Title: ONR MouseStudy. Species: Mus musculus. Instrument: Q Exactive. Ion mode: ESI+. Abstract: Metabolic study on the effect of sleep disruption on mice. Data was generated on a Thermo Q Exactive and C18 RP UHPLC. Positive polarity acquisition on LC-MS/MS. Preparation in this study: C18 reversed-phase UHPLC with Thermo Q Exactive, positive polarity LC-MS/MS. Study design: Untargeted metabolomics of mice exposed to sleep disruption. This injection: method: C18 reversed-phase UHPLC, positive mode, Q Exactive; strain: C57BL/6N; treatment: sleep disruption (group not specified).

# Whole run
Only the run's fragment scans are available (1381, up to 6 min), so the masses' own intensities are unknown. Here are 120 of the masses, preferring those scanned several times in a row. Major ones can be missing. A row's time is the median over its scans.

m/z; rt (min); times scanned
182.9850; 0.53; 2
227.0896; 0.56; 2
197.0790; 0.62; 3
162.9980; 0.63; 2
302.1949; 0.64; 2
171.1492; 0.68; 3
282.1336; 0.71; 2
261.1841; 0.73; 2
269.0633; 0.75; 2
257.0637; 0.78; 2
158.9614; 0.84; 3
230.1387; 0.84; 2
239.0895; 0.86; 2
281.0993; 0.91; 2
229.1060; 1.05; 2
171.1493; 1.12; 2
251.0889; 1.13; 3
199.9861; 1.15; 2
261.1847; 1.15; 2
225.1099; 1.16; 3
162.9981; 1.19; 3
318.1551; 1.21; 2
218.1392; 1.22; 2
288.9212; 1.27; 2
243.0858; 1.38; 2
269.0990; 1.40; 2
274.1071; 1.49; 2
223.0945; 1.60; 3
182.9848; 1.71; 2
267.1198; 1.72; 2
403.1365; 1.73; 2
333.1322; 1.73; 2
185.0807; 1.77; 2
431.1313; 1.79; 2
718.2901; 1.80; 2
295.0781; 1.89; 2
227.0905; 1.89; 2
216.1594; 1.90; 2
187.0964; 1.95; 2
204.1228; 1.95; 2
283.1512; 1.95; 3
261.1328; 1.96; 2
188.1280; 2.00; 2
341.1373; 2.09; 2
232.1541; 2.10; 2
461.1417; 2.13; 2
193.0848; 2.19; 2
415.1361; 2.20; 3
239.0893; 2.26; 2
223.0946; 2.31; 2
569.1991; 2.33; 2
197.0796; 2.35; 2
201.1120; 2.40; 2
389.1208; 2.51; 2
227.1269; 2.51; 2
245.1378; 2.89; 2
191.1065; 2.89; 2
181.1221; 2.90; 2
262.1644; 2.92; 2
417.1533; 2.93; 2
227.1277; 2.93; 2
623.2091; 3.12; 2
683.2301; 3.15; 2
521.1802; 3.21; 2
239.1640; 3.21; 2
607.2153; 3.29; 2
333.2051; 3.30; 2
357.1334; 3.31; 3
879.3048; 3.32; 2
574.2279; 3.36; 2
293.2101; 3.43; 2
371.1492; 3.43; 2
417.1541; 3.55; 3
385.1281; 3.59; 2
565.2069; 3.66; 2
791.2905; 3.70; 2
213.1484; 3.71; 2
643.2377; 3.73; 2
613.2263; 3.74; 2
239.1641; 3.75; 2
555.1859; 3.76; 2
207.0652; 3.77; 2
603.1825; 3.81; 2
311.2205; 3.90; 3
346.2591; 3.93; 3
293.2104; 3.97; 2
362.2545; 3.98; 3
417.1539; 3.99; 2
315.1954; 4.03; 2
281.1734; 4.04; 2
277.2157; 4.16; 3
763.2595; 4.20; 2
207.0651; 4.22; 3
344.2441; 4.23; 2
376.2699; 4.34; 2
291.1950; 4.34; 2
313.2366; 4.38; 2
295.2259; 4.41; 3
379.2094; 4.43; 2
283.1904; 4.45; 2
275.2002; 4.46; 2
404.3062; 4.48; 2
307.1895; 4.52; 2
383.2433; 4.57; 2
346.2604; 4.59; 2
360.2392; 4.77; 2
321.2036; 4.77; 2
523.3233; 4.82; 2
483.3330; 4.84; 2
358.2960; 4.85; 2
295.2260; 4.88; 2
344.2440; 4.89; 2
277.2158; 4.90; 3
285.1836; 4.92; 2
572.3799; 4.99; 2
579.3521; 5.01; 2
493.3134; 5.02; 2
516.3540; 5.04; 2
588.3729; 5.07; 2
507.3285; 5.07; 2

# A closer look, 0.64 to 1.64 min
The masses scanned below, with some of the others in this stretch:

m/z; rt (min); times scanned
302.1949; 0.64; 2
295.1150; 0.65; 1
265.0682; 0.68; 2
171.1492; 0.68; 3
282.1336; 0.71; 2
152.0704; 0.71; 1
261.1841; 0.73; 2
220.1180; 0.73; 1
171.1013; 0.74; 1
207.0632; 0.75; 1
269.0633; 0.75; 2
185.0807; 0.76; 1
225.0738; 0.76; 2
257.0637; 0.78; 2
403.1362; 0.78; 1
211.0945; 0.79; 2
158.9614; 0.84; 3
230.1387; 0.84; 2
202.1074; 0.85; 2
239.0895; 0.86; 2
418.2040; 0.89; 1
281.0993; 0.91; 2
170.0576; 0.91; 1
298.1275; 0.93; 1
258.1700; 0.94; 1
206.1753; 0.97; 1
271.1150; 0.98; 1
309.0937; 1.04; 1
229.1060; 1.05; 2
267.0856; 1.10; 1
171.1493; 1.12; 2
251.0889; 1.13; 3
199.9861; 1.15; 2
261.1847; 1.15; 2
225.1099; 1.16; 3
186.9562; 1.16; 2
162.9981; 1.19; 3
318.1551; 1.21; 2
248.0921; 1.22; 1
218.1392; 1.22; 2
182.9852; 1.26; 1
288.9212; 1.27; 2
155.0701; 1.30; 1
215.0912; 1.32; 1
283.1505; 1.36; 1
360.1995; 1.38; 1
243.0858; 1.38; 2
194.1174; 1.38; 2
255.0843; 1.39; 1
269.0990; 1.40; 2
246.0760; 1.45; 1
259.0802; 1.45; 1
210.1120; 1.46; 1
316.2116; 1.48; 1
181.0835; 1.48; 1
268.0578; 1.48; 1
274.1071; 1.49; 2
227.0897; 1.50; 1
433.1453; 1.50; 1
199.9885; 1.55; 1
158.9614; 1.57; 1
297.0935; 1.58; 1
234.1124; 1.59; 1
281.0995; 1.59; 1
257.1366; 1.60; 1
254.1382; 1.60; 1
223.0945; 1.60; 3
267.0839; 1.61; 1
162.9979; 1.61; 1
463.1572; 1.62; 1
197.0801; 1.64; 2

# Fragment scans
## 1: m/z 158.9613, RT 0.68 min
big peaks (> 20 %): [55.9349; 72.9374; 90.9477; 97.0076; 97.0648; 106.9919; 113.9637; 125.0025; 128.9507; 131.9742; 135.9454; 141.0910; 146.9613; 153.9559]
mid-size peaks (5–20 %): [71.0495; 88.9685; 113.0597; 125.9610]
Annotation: Likely salt cluster ion.

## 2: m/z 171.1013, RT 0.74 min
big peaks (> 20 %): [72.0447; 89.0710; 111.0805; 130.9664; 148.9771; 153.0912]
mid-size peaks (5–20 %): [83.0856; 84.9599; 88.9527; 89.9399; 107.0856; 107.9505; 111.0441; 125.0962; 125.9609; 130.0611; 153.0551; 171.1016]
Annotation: Likely formula C9H14O3 ([M+H]+, ion C9H15O3+). Some main peaks are unassigned, so the spectrum may be mixed.

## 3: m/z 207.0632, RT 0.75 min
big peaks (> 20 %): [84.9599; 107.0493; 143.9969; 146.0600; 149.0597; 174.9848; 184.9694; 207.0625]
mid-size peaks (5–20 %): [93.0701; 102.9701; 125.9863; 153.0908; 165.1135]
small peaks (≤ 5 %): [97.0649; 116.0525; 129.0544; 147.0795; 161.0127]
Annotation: By mass alone: 93.0701 C7H9+. No formula scored well. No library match.

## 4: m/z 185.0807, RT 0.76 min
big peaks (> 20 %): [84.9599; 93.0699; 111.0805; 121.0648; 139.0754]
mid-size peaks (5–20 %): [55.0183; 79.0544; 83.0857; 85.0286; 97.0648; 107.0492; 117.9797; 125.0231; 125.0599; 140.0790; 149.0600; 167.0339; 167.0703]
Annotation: Likely formula C9H12O4 ([M+H]+, ion C9H13O4+).
Peak assignments:
- 55.0183: C3H3O+
- 79.0544: C6H7+
- 83.0857: C6H11+
- 85.0286: C4H5O2+
- 93.0699: C7H9+
- 97.0648: C6H9O+
- 107.0492: C7H7O+
- 111.0805: C7H11O+
- 121.0648: C8H9O+
- 125.0231: C6H5O3+
- 125.0599: C7H9O2+
- 139.0754: C8H11O2+
- 149.0600: C9H9O2+
- 167.0703: C9H11O3+

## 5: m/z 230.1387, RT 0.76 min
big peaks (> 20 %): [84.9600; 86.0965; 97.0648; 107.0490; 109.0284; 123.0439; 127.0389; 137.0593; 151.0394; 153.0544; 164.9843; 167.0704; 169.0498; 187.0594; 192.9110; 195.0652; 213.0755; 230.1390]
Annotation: Tentative composition C11H20NO4+.
Peak assignments:
- 97.0648: C6H9O+
- 107.0490: C7H7O+
- 109.0284: C6H5O2+
- 123.0439: C7H7O2+
- 127.0389: C6H7O3+
- 137.0593: C8H9O2+
- 153.0544: C8H9O3+
- 167.0704: C9H11O3+
- 230.1390: C11H20NO4+ precursor

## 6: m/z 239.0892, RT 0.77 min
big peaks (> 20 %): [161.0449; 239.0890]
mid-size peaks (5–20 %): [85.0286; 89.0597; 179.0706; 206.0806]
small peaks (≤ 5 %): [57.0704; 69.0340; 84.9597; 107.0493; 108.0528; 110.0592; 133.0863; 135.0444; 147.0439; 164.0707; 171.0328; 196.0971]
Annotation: Tentative composition C10H16NaO5+. A better scan would help confirm this.
Peak assignments:
- 57.0704: C4H9+
- 69.0340: C4H5O+
- 85.0286: C4H5O2+
- 89.0597: C4H9O2+
- 107.0493: C7H7O+
- 133.0863: C6H13O3+
- 135.0444: C8H7O2+
- 147.0439: C9H7O2+
- 161.0449: C6H9O5+
- 179.0706: C10H11O3+
- 239.0890: C10H16NaO5+ precursor

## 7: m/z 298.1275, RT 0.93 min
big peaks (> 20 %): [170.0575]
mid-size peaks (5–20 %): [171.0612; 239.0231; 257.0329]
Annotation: Candidate ion formulas, none certain: C14H20NO6+, score 0.20. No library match.

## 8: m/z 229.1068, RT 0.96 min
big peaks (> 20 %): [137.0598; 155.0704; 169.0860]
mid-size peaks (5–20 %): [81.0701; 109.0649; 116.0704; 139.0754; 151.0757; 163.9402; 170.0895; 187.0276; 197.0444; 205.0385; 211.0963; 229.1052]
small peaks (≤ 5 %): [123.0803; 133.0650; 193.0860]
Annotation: Composition C11H17O5+; not identified further.
Peak assignments:
- 81.0701: C6H9+
- 109.0649: C7H9O+
- 123.0803: C8H11O+
- 133.0650: C9H9O+
- 137.0598: C8H9O2+
- 139.0754: C8H11O2+
- 151.0757: C9H11O2+
- 155.0704: C8H11O3+
- 169.0860: C9H13O3+
- 193.0860: C11H13O3+
- 211.0963: C11H15O4+
- 229.1052: C11H17O5+ precursor

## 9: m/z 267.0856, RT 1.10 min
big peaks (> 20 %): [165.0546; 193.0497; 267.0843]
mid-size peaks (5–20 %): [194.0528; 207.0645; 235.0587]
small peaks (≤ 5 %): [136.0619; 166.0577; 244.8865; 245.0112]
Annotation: Likely formula C13H14O6 ([M+H]+, ion C13H15O6+).
Candidates for C13H14O6 [M+H]+, with the chance of each:
- 8% COC(=O)CC1OC(=O)c2c(OC)cc(OC)cc21
- 6% COC(=O)CC1OC(=O)c2c1ccc(OC)c2OC (in silico)
- 86% not listed
Peak assignments:
- 165.0546: C9H9O3+
- 193.0497: C10H9O4+
- 207.0645: C11H11O4+
- 235.0587: C12H11O5+
- 267.0843: C13H15O6+ precursor

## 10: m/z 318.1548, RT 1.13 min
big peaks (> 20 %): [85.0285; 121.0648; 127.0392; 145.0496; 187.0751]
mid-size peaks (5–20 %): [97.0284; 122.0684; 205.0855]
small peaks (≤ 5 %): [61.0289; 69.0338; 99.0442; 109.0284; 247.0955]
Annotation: Putatively Salidroside (C14H20O7, [M+NH4]+): C(Cc1ccc(O)cc1)OC1OC(CO)C(O)C(O)C1O Could also be 2-[4-(2-hydroxyethyl)phenoxy]-6-(hydroxymethyl)oxane-3,4,5-triol (OCCc1ccc(OC2OC(CO)C(O)C(O)C2O)cc1). (Organic oxygen compounds > Organooxygen compounds).
Peak assignments:
- 61.0289: C2H5O2+
- 69.0338: C4H5O+
- 85.0285: C4H5O2+
- 97.0284: C5H5O2+
- 99.0442: C5H7O2+
- 109.0284: C6H5O2+
- 121.0648: C8H9O+
- 127.0392: C6H7O3+
- 145.0496: C6H9O4+
- 187.0751: C12H11O2+
- 205.0855: C12H13O3+
- 247.0955: C14H15O4+

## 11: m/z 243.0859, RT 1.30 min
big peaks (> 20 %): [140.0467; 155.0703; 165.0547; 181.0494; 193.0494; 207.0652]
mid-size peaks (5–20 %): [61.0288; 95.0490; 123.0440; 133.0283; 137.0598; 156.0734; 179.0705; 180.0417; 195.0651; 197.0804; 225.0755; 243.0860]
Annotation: Likely formula C11H14O6 ([M+H]+, ion C11H15O6+). Likely class: Organooxygen compounds.
Candidates for C11H14O6 [M+H]+, with the chance of each:
- 48% 2,3-dihydroxy-1-(4-hydroxy-3,5-dimethoxyphenyl)propan-1-one, COc1cc(C(=O)C(O)CO)cc(OC)c1O
- 4% methyl 2-hydroxy-2-(4-hydroxy-3,5-dimethoxyphenyl)acetate, COC(=O)C(O)c1cc(OC)c(O)c(OC)c1
- 48% not listed
Peak assignments:
- 61.0288: C2H5O2+
- 95.0490: C6H7O+
- 123.0440: C7H7O2+
- 133.0283: C8H5O2+
- 137.0598: C8H9O2+
- 140.0467: C7H8O3+•
- 155.0703: C8H11O3+
- 165.0547: C9H9O3+
- 179.0705: C10H11O3+
- 181.0494: C9H9O4+
- 193.0494: C10H9O4+
- 195.0651: C10H11O4+
- 197.0804: C10H13O4+
- 207.0652: C11H11O4+
- 225.0755: C11H13O5+
- 243.0860: C11H15O6+ precursor

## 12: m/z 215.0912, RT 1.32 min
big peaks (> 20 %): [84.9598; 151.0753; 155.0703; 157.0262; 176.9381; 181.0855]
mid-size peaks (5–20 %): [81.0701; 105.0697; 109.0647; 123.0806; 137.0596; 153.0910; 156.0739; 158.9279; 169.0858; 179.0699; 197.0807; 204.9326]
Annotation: Likely formula C10H14O5 ([M+H]+, ion C10H15O5+).
Peak assignments:
- 81.0701: C6H9+
- 105.0697: C8H9+
- 109.0647: C7H9O+
- 123.0806: C8H11O+
- 137.0596: C8H9O2+
- 151.0753: C9H11O2+
- 153.0910: C9H13O2+
- 155.0703: C8H11O3+
- 169.0858: C9H13O3+
- 179.0699: C10H11O3+
- 197.0807: C10H13O4+

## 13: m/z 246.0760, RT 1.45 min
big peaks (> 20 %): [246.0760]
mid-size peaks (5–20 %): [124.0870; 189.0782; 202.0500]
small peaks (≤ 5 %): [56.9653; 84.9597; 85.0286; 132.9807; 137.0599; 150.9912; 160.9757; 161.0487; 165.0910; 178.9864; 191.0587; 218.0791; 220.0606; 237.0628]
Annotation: By mass alone: 85.0286 C4H5O2+. No formula scored well. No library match.

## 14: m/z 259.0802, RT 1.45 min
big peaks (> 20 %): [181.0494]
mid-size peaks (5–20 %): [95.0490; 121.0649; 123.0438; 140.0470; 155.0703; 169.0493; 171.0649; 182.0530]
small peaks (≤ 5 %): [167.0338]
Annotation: Likely formula C11H14O7 ([M+H]+, ion C11H15O7+). Likely class: Benzene and substituted derivatives.
Peak assignments:
- 95.0490: C6H7O+
- 121.0649: C8H9O+
- 123.0438: C7H7O2+
- 140.0470: C7H8O3+•
- 155.0703: C8H11O3+
- 167.0338: C8H7O4+
- 169.0493: C8H9O4+
- 171.0649: C8H11O4+
- 181.0494: C9H9O4+

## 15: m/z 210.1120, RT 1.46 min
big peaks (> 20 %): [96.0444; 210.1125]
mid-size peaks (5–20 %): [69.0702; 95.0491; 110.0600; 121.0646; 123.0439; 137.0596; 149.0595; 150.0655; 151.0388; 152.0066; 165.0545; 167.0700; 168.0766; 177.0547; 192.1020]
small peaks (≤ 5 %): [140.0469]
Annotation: Likely formula C11H15NO3 ([M+H]+, ion C11H16NO3+).
Peak assignments:
- 69.0702: C5H9+
- 95.0491: C6H7O+
- 96.0444: C5H6NO+
- 110.0600: C6H8NO+
- 121.0646: C8H9O+
- 123.0439: C7H7O2+
- 137.0596: C8H9O2+
- 140.0469: C7H8O3+•
- 149.0595: C9H9O2+
- 151.0388: C8H7O3+
- 165.0545: C9H9O3+
- 167.0700: C9H11O3+
- 192.1020: C11H14NO2+
- 210.1125: C11H16NO3+ precursor

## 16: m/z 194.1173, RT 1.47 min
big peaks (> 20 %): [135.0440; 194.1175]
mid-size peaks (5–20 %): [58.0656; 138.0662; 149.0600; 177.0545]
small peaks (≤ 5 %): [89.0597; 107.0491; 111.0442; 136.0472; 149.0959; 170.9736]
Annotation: Likely formula C11H15NO2 ([M+H]+, ion C11H16NO2+).
Peak assignments:
- 58.0656: C3H8N+
- 107.0491: C7H7O+
- 111.0442: C6H7O2+
- 135.0440: C8H7O2+
- 149.0600: C9H9O2+
- 149.0959: C10H13O+
- 194.1175: C11H16NO2+ precursor

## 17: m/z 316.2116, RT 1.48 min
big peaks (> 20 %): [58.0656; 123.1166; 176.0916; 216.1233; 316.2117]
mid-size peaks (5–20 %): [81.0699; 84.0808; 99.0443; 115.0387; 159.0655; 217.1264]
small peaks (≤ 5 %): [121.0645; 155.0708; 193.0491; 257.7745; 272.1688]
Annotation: Likely formula C16H29NO5 ([M+H]+, ion C16H30NO5+).
Candidates for C16H29NO5 [M+H]+, with the chance of each:
- 37% COC(=O)CCC(=O)OCCN1C(C)(C)CC(O)CC1(C)C
- 27% C=C(CC(=O)OC)OOCCN1C(C)(C)CC(O)CC1(C)C
- 8% COC(=O)CCC(=O)OCCN1C(C)(C)CCC(O)C1(C)C
- 28% not listed
Peak assignments:
- 58.0656: C3H8N+
- 81.0699: C6H9+
- 84.0808: C5H10N+
- 99.0443: C5H7O2+
- 115.0387: C5H7O3+
- 121.0645: C8H9O+
- 123.1166: C9H15+
- 155.0708: C8H11O3+
- 159.0655: C7H11O4+
- 176.0916: C7H14NO4+
- 216.1233: C10H18NO4+
- 316.2117: C16H30NO5+ precursor

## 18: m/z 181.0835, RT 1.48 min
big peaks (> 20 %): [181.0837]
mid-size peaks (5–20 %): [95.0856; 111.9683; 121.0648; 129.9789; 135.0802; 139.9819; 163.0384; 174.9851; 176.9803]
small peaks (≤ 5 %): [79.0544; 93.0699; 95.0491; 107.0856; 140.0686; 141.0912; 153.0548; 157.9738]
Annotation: Tentative composition C8H14NaO3+. A better scan would help confirm this.

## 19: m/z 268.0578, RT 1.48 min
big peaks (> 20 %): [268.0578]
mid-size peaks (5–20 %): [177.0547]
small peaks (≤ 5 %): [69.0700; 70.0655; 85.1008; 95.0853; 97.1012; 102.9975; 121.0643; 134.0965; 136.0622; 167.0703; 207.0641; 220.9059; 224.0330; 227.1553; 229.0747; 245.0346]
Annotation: Tentative composition C10H15KNO5+. This ion alone may not settle the call.
Peak assignments:
- 69.0700: C5H9+
- 70.0655: C4H8N+
- 85.1008: C6H13+
- 95.0853: C7H11+
- 97.1012: C7H13+
- 121.0643: C8H9O+
- 134.0965: C9H12N+
- 167.0703: C9H11O3+
- 177.0547: C10H9O3+
- 224.0330: C8H11KNO4+
- 268.0578: C10H15KNO5+ precursor

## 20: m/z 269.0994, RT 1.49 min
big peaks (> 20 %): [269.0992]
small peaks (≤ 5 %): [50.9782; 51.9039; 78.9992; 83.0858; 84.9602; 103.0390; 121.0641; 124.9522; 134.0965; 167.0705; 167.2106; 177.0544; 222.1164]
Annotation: Tentative composition C11H18NaO6+. A better scan would help confirm this.

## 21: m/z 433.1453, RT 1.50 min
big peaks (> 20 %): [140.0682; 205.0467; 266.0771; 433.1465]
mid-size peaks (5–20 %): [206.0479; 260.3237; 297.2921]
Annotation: Tentative composition C20H26NaO9+. A better scan would help confirm this.
Peak assignments:
- 205.0467: C9H10NaO4+
- 433.1465: C20H26NaO9+ precursor

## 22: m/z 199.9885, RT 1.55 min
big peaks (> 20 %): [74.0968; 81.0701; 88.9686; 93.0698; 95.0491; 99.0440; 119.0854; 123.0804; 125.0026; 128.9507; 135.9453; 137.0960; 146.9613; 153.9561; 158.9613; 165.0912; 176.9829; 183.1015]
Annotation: Probably not a sample metabolite as such: iron adduct ion, FeC5H8N2O3+. A better scan would help confirm this.

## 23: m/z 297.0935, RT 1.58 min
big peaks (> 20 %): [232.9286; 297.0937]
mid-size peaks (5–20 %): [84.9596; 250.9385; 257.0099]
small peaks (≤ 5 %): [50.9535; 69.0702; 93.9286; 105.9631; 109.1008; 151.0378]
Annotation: Tentative composition C12H18NaO7+. A better scan would help confirm this.

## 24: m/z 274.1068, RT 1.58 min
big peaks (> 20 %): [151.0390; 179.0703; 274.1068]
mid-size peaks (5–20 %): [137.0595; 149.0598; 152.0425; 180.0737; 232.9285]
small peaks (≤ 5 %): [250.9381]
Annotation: Tentative composition C13H17NNaO4+. A better scan would help confirm this.
Candidates for C13H17NO4 [M+Na]+, with the chance of each:
- 14% CCOC(=O)C(Cc1ccc(O)cc1)NC(C)=O
- 86% not listed
Peak assignments:
- 137.0595: C8H9O2+
- 149.0598: C9H9O2+
- 151.0390: C8H7O3+
- 179.0703: C10H11O3+
- 274.1068: C13H17NNaO4+ precursor

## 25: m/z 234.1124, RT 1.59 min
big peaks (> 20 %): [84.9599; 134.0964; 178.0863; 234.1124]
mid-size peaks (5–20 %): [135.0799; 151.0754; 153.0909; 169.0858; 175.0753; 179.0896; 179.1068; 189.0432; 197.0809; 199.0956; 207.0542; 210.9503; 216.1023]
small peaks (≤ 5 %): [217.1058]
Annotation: Likely formula C13H15NO3 ([M+H]+, ion C13H16NO3+).
Candidates for C13H15NO3 [M+H]+, with the chance of each:
- 21% 4-benzyl-3-propanoyl-1,3-oxazolidin-2-one, CCC(=O)N1C(=O)OCC1Cc1ccccc1
- 79% not listed
Peak assignments:
- 134.0964: C9H12N+
- 135.0799: C9H11O+
- 151.0754: C9H11O2+
- 153.0909: C9H13O2+
- 169.0858: C9H13O3+
- 175.0753: C11H11O2+
- 178.0863: C10H12NO2+
- 179.1068: C11H15O2+
- 216.1023: C13H14NO2+
- 234.1124: C13H16NO3+ precursor

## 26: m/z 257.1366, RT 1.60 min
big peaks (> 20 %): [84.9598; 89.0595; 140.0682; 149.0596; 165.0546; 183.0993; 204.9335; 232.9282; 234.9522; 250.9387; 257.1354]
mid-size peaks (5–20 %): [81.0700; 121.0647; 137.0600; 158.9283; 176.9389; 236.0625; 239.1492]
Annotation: By mass alone: 89.0595 C4H9O2+, 81.0700 C6H9+. Commonly read as 89.0595 (polyethylene glycol unit), though other structures fit. No formula scored well. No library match.

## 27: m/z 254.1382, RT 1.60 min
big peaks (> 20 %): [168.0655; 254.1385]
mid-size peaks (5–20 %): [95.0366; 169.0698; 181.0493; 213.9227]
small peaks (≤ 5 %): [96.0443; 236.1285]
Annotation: Composition C13H20NO4+; not identified further.
Peak assignments:
- 96.0443: C5H6NO+
- 168.0655: C8H10NO3+
- 181.0493: C9H9O4+
- 236.1285: C13H18NO3+
- 254.1385: C13H20NO4+ precursor

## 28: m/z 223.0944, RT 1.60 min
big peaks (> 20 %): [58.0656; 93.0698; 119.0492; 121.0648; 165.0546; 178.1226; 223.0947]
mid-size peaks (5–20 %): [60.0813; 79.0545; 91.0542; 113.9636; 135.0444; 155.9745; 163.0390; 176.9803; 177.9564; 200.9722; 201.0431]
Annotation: Likely formula C10H16O4 ([M+Na]+, ion C10H16NaO4+).

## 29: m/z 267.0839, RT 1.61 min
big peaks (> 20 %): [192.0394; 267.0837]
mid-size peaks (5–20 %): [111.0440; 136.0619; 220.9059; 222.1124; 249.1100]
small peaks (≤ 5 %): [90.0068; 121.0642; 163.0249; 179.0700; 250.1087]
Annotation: Tentative composition C11H16NaO6+. A better scan would help confirm this.
Peak assignments:
- 111.0440: C6H7O2+
- 121.0642: C8H9O+
- 179.0700: C10H11O3+
- 192.0394: C8H9NaO4+•
- 267.0837: C11H16NaO6+ precursor

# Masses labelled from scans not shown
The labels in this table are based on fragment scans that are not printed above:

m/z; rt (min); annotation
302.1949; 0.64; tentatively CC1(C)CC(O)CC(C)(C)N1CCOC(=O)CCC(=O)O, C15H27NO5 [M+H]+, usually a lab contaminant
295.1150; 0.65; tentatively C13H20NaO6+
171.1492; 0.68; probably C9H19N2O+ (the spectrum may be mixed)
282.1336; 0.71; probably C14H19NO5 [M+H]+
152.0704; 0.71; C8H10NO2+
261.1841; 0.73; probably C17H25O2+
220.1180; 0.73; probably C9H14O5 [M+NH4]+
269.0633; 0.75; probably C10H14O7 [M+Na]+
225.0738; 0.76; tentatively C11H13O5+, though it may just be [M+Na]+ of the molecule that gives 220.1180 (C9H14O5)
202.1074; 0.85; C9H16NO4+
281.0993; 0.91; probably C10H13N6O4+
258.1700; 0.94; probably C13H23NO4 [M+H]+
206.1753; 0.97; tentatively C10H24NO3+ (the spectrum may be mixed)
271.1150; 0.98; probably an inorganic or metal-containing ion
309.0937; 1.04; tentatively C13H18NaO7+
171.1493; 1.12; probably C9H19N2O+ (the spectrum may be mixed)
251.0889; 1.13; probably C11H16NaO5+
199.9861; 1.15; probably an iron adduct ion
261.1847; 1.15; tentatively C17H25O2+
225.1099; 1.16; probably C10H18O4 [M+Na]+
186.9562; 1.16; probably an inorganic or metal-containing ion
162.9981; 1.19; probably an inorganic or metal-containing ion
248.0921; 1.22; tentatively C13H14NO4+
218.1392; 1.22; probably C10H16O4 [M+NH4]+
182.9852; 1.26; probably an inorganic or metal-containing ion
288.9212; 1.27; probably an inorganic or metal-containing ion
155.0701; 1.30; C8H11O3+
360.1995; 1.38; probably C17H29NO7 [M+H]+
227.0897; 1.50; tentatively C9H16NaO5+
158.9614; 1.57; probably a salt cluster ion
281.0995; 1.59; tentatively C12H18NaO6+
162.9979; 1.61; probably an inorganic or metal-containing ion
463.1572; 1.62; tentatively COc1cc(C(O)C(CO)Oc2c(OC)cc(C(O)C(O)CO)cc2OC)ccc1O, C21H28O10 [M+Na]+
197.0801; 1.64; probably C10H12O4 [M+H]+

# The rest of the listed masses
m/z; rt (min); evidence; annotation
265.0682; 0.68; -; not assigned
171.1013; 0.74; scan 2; probably C9H14O3 [M+H]+ (the spectrum may be mixed)
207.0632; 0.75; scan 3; not assigned
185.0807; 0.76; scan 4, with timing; probably [M+H-H2O]+ of the molecule that gives 220.1180 (C9H14O5)
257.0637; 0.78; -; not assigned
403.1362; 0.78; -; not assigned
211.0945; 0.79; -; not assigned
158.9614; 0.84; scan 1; probably a salt cluster ion
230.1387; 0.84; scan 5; tentatively C11H20NO4+
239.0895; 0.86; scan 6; tentatively C10H16NaO5+
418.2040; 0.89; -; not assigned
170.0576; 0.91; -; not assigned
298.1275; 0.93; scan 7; not assigned
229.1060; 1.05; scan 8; C11H17O5+
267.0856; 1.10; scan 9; probably C13H14O6 [M+H]+
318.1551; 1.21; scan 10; putatively Salidroside or an isomer, C14H20O7 [M+NH4]+
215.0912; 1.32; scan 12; probably C10H14O5 [M+H]+
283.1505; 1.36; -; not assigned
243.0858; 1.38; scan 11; probably C11H14O6 [M+H]+
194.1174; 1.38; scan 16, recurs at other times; probably C11H15NO2 [M+H]+ (perhaps background, or a peak's tail)
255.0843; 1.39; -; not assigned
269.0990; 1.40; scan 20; tentatively C11H18NaO6+
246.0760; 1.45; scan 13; not assigned
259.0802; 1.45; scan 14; probably C11H14O7 [M+H]+
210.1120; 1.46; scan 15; probably C11H15NO3 [M+H]+
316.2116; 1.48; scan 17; probably C16H29NO5 [M+H]+
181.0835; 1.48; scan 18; tentatively C8H14NaO3+
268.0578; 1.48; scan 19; tentatively C10H15KNO5+
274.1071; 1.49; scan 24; tentatively C13H17NNaO4+
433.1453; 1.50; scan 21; tentatively C20H26NaO9+
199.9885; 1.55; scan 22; probably an iron adduct ion
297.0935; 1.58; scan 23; tentatively C12H18NaO7+
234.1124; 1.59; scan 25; probably C13H15NO3 [M+H]+
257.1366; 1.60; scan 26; not assigned
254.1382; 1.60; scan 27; C13H20NO4+
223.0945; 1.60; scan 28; probably C10H16O4 [M+Na]+
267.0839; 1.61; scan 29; tentatively C11H16NaO6+

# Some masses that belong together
- At 0.73 min, 2 masses probably come from one molecule, C9H14O5: 220.1180 [M+NH4]+ and 185.0807 [M+H-H2O]+.